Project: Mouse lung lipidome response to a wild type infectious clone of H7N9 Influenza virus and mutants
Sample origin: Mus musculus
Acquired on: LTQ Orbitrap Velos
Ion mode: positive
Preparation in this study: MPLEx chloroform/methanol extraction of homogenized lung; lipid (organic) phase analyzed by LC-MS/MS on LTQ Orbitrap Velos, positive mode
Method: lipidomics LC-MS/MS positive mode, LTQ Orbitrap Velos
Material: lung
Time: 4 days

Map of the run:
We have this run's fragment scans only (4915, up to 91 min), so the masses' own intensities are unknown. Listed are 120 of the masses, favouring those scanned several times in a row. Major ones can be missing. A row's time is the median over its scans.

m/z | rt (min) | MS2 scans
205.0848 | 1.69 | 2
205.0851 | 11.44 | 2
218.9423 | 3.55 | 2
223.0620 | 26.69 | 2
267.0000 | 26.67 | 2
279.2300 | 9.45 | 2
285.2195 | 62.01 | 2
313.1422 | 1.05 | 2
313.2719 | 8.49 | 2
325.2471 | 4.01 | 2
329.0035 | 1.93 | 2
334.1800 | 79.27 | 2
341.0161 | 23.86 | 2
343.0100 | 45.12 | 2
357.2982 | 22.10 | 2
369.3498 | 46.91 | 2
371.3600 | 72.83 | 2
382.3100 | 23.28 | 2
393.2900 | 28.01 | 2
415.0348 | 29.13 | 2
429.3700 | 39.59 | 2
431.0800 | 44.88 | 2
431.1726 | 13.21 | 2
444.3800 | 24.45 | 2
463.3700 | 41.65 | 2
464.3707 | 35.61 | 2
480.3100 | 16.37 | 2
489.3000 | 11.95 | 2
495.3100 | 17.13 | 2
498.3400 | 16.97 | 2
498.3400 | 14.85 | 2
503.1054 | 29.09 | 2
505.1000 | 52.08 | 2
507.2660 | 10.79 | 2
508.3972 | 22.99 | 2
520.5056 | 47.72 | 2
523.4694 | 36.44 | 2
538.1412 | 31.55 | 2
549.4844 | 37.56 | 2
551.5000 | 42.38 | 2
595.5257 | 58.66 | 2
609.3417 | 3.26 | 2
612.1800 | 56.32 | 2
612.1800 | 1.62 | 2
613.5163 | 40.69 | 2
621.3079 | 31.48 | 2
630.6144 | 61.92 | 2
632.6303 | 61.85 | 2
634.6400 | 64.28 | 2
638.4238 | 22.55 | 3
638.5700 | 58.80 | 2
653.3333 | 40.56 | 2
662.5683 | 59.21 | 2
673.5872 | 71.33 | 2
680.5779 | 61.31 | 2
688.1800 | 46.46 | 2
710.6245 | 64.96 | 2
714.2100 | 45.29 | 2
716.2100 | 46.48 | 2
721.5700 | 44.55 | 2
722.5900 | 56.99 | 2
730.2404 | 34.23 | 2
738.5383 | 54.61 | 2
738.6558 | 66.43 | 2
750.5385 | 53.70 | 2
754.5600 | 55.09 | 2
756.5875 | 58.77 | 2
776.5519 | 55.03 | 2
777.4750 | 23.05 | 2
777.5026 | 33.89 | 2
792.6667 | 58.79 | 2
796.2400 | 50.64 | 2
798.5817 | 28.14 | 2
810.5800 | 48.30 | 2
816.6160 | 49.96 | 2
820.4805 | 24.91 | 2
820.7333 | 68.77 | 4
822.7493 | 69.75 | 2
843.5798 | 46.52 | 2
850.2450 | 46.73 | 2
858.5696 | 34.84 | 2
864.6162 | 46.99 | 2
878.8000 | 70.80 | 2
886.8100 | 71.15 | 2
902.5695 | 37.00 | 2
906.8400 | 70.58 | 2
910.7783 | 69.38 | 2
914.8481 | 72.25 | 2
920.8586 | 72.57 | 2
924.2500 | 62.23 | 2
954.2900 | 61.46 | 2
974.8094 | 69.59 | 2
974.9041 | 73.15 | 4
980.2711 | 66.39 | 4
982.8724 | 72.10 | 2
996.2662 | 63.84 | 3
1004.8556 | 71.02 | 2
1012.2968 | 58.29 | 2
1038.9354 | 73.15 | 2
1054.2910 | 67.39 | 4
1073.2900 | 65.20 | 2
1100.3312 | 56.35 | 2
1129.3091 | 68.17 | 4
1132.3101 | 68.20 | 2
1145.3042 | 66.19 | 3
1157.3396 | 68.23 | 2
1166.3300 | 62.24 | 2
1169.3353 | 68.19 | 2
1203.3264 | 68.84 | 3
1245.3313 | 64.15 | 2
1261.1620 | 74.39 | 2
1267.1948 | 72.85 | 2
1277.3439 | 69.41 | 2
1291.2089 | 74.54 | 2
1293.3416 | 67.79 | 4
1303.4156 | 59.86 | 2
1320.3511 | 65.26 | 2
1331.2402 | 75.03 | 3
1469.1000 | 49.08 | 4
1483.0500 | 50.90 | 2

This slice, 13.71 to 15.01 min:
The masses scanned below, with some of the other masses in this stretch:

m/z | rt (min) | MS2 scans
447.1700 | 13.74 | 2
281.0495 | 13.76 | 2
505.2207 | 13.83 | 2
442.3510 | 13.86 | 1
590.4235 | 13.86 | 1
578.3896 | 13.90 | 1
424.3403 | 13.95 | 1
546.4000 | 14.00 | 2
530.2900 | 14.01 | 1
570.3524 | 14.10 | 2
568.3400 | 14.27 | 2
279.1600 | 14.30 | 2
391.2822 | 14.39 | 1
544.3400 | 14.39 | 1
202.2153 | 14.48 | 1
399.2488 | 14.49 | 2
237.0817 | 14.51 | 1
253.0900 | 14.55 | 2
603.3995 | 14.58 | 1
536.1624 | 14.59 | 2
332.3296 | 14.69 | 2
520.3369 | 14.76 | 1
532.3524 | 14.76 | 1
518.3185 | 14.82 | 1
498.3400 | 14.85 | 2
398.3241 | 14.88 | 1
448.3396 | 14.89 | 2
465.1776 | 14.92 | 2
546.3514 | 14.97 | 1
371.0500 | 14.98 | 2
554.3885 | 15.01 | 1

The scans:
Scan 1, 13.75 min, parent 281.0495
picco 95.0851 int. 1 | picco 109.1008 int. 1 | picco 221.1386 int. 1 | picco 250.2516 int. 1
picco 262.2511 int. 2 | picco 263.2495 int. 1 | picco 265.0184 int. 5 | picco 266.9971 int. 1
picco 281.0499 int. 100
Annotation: No confident formula. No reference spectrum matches.

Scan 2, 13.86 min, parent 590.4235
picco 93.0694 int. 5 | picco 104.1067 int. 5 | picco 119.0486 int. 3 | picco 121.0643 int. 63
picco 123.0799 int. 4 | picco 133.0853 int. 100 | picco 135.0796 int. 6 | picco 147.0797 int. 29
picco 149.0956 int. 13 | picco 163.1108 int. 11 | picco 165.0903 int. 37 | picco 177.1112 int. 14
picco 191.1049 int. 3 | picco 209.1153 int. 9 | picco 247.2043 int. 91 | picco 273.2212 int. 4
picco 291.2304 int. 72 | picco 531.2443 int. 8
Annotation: Tentatively CCCCCCCCCc1ccc(OCCOCCOCCOCCOCCOCCOCCOCCO)cc1 or a related isomer (C31H56O9, [M+NH4]+). Likely class: Phenol ethers.
Assigned peaks:
93.0694 = C7H9+
121.0643 = C8H9O+
135.0796 = C9H11O+
147.0797 = C10H11O+
149.0956 = C10H13O+
163.1108 = C11H15O+
165.0903 = C10H13O2+
209.1153 = C12H17O3+
247.2043 = C17H27O+
291.2304 = C19H31O2+
Candidates for C31H56O9 [M+NH4]+, with the chance of each:
CCCCCCCCCc1ccc(OCCOCCOCCOCCOCCOCCOCCOCCO)cc1: 0.22
CCCCCCC(C)(C)c1ccc(OCCOCCOCCOCCOCCOCCOCCOCCO)cc1: 0.08
CCCCC(CCCC)c1ccc(OCCOCCOCCOCCOCCOCCOCCOCCO)cc1: 0.04
CCC(C)CCC(CC)c1ccc(OCCOCCOCCOCCOCCOCCOCCOCCO)cc1: 0.04
something else: 0.62

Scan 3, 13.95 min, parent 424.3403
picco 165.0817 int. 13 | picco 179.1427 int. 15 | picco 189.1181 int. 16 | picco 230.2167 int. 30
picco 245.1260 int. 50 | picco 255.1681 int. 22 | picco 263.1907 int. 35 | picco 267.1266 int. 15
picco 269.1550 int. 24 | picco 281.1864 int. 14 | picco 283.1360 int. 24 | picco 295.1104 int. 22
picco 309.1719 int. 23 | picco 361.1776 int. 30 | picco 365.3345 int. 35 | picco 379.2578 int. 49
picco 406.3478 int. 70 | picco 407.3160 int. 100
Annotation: Tentative composition C25H46NO4+.

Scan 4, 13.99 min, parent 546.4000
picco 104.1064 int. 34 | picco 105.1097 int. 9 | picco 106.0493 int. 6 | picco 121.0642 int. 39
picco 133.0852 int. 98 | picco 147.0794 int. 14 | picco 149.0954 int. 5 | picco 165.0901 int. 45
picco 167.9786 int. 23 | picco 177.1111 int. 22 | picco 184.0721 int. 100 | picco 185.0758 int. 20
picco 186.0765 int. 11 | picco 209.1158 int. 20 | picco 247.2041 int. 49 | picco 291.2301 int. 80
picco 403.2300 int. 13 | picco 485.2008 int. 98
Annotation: Low-mass fragments fit 149.0954 C10H13O+, 106.0493 C3H8NO3+, 104.1064 C5H14NO+. No confident formula. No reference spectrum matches.

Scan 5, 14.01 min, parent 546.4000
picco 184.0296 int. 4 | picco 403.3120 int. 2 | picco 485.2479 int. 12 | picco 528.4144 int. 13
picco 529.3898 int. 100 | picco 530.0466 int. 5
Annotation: The ion is C29H56NO8+. This scan alone may not settle the call. Much of the strong signal is not assigned to this ion.

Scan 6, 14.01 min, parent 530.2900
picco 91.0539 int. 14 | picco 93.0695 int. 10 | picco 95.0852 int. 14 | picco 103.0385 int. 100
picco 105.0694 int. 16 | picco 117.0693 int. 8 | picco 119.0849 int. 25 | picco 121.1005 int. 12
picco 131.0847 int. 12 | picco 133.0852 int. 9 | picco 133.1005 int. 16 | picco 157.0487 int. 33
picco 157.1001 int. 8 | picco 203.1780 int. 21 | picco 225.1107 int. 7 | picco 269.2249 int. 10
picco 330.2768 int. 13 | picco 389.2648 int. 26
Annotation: Low-mass fragments fit 157.1001 C12H13+, 133.1005 C10H13+, 131.0847 C10H11+, 121.1005 C9H13+, 119.0849 C9H11+, 117.0693 C9H9+, 105.0694 C8H9+, 103.0385 C4H7O3+, 95.0852 C7H11+, 93.0695 C7H9+, 91.0539 C7H7+. Ranked ion formulas (unconfirmed): C24H45NNaO10+ 0.21; C26H44NO10+ 0.10. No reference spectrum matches.

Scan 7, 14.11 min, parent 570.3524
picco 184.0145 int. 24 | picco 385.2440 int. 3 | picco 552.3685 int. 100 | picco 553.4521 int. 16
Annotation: The ion is C30H53NO7P+. This scan alone may not settle the call. Much of the strong signal is not assigned to this ion.

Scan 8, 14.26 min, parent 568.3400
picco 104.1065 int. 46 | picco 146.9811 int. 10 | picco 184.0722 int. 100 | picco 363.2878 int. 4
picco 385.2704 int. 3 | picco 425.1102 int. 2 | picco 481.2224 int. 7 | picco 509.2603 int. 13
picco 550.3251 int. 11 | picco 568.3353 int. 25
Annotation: Likely the lipid LPC 22:6 (C30H50NO7P, [M+H]+).
Assigned peaks:
104.1065 = C5H14NO+
184.0722 = C5H15NO4P+
363.2878 = C23H39O3+
550.3251 = C30H49NO6P+ (H2O lost)
568.3353 = C30H51NO7P+ (precursor)

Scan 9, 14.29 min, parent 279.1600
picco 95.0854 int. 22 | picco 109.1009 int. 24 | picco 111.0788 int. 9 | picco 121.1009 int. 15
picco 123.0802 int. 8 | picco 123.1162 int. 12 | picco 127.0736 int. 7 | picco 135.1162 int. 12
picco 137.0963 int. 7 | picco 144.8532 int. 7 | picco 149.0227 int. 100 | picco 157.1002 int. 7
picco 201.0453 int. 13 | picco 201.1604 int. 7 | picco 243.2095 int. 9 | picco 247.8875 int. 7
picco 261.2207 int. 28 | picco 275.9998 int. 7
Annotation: Low-mass fragments fit 157.1002 C12H13+, 137.0963 C9H13O+, 135.1162 C10H15+, 123.1162 C9H15+, 123.0802 C8H11O+, 121.1009 C9H13+, 109.1009 C8H13+, 95.0854 C7H11+. Ranked ion formulas (unconfirmed): C13H27O4S+ 0.41. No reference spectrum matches.

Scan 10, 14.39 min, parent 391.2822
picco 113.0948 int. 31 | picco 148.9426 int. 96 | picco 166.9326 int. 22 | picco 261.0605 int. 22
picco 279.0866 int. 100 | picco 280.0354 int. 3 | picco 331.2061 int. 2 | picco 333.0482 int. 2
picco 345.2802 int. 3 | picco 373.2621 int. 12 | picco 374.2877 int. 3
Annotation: Tentative composition C24H39O4+. Much of the strong signal is not assigned to this ion.

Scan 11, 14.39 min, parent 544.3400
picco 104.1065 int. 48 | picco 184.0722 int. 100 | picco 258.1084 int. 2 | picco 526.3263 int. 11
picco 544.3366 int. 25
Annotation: Likely the lipid LPC 20:4 (C28H50NO7P, [M+H]+).
Assigned peaks:
104.1065 = C5H14NO+
184.0722 = C5H15NO4P+
526.3263 = C28H49NO6P+ (H2O lost)
544.3366 = C28H51NO7P+ (precursor)

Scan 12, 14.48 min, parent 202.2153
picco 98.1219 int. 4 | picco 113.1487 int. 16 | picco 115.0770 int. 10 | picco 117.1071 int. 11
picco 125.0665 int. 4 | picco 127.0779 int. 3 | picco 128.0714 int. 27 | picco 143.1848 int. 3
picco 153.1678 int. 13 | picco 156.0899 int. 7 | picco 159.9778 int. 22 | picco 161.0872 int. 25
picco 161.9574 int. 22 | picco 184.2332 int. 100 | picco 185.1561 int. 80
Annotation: Tentative composition C12H28NO+. Much of the strong signal is not assigned to this ion.

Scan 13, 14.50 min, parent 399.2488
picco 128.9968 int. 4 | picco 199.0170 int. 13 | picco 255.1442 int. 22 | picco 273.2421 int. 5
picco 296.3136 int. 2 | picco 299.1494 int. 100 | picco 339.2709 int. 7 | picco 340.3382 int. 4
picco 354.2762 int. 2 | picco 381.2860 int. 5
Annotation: The ion is C18H40O7P+. This scan alone may not settle the call. Much of the strong signal is not assigned to this ion.

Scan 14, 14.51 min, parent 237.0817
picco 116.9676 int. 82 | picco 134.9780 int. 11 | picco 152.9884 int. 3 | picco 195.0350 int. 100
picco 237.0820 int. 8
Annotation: Reads as inorganic or metal-containing ion.

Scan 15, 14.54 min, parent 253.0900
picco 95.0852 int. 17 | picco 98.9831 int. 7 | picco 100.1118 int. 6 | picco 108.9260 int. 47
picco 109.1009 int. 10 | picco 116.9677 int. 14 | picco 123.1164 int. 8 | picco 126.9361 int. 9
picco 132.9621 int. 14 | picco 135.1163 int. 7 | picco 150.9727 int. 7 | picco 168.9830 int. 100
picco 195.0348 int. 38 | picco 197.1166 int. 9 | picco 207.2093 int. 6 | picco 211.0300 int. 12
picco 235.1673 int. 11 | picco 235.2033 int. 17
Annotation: Low-mass fragments fit 135.1163 C10H15+, 123.1164 C9H15+, 109.1009 C8H13+, 95.0852 C7H11+. No confident formula. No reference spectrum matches.

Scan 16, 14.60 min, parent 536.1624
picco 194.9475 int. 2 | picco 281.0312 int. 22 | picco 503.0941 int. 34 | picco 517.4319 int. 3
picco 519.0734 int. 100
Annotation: Reads as siloxane background ion. This scan alone may not settle the call.

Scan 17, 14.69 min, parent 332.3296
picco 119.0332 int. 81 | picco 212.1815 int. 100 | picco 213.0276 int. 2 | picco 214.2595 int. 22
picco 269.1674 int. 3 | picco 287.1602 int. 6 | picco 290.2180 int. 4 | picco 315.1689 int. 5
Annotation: Tentative composition C23H42N+. Much of the strong signal is not assigned to this ion.

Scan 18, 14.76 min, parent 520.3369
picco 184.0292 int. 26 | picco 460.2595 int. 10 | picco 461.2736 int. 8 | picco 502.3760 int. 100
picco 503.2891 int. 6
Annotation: The ion is C26H51NO7P+. This scan alone may not settle the call. Much of the strong signal is not assigned to this ion.

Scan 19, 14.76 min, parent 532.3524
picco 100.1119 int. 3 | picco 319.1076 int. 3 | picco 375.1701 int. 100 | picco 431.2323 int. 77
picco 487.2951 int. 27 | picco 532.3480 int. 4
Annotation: Mass differences fit C2H7N to 487.2951. Ranked ion formulas (unconfirmed): C31H51NO4P+ 0.24. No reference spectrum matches.

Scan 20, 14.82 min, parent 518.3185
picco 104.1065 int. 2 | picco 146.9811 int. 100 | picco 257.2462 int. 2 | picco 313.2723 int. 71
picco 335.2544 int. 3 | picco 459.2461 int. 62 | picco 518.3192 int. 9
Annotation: Ion C24H50NNaO7P+, likely [M+Na]+ of C24H50NO7P; structure open. Likely class: Glycerophospholipids.
Assigned peaks:
146.9811 = C2H5NaO4P+
313.2723 = C19H37O3+
459.2461 = C21H41NaO7P+ (C3H9N lost)
518.3192 = C24H50NNaO7P+ (precursor)

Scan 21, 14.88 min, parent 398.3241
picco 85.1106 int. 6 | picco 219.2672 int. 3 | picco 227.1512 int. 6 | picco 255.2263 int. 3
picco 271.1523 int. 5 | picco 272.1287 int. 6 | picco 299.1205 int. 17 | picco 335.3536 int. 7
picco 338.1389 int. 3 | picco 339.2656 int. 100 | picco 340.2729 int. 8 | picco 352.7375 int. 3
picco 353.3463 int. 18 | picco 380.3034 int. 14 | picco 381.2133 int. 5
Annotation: The ion is C23H44NO4+. This scan alone may not settle the call. Much of the strong signal is not assigned to this ion.

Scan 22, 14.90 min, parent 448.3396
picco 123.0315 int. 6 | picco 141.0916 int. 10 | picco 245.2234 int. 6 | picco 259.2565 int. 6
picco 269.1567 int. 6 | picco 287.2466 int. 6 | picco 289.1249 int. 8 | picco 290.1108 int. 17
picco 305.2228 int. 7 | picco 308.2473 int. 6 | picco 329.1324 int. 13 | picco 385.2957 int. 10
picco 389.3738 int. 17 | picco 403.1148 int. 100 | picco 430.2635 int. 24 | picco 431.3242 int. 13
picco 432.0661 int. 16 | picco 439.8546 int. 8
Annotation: Tentative composition C27H46NO4+. Much of the strong signal is not assigned to this ion.

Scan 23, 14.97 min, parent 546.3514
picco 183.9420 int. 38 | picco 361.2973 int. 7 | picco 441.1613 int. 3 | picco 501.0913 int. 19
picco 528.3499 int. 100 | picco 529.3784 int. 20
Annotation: The ion is C28H53NO7P+. This scan alone may not settle the call.

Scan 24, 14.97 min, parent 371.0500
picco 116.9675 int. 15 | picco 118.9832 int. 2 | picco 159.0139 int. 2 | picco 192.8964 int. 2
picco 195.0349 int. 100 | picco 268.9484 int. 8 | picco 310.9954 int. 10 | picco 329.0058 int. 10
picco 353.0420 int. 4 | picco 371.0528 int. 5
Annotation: Ranked ion formulas (unconfirmed): C15H16FN2O4S2+ 0.36. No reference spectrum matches.

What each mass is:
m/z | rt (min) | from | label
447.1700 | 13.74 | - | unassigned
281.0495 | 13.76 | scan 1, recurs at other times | unassigned (perhaps background, or a peak's tail)
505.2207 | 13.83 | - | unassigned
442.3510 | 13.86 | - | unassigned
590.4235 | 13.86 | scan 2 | tentatively CCCCCCCCCc1ccc(OCCOCCOCCOCCOCCOCCOCCOCCO)cc1 or an isomer, C31H56O9 [M+NH4]+, usually a lab contaminant
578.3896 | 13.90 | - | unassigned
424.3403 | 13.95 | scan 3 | tentatively C25H46NO4+
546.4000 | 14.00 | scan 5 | probably C29H56NO8+ (the spectrum may be mixed)
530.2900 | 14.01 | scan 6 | unassigned
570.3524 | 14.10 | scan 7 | probably C30H53NO7P+ (the spectrum may be mixed)
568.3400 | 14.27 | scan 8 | likely LPC 22:6, C30H50NO7P [M+H]+
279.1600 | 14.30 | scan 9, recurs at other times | unassigned (perhaps background, or a peak's tail)
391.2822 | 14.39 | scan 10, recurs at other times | tentatively C24H39O4+ (the spectrum may be mixed) (perhaps background, or a peak's tail)
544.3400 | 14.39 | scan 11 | likely LPC 20:4, C28H50NO7P [M+H]+
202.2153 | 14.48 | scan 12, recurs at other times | tentatively C12H28NO+ (the spectrum may be mixed) (perhaps background, or a peak's tail)
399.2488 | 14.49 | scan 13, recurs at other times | probably C18H40O7P+ (the spectrum may be mixed) (perhaps background, or a peak's tail)
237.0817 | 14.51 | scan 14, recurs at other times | probably an inorganic or metal-containing ion (perhaps background, or a peak's tail)
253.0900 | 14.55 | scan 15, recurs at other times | unassigned (perhaps background, or a peak's tail)
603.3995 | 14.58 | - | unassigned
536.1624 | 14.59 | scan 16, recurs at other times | probably a siloxane background ion (perhaps background, or a peak's tail)
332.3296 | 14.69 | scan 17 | tentatively C23H42N+ (the spectrum may be mixed)
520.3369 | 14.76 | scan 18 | probably C26H51NO7P+ (the spectrum may be mixed)
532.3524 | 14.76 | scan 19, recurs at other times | unassigned (perhaps background, or a peak's tail)
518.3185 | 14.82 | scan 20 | probably C24H50NO7P [M+Na]+
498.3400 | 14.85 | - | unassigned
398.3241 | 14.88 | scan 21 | probably C23H44NO4+ (the spectrum may be mixed)
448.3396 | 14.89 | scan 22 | tentatively C27H46NO4+ (the spectrum may be mixed)
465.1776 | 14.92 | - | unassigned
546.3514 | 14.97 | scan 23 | probably C28H53NO7P+
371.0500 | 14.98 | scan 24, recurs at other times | unassigned (perhaps background, or a peak's tail)
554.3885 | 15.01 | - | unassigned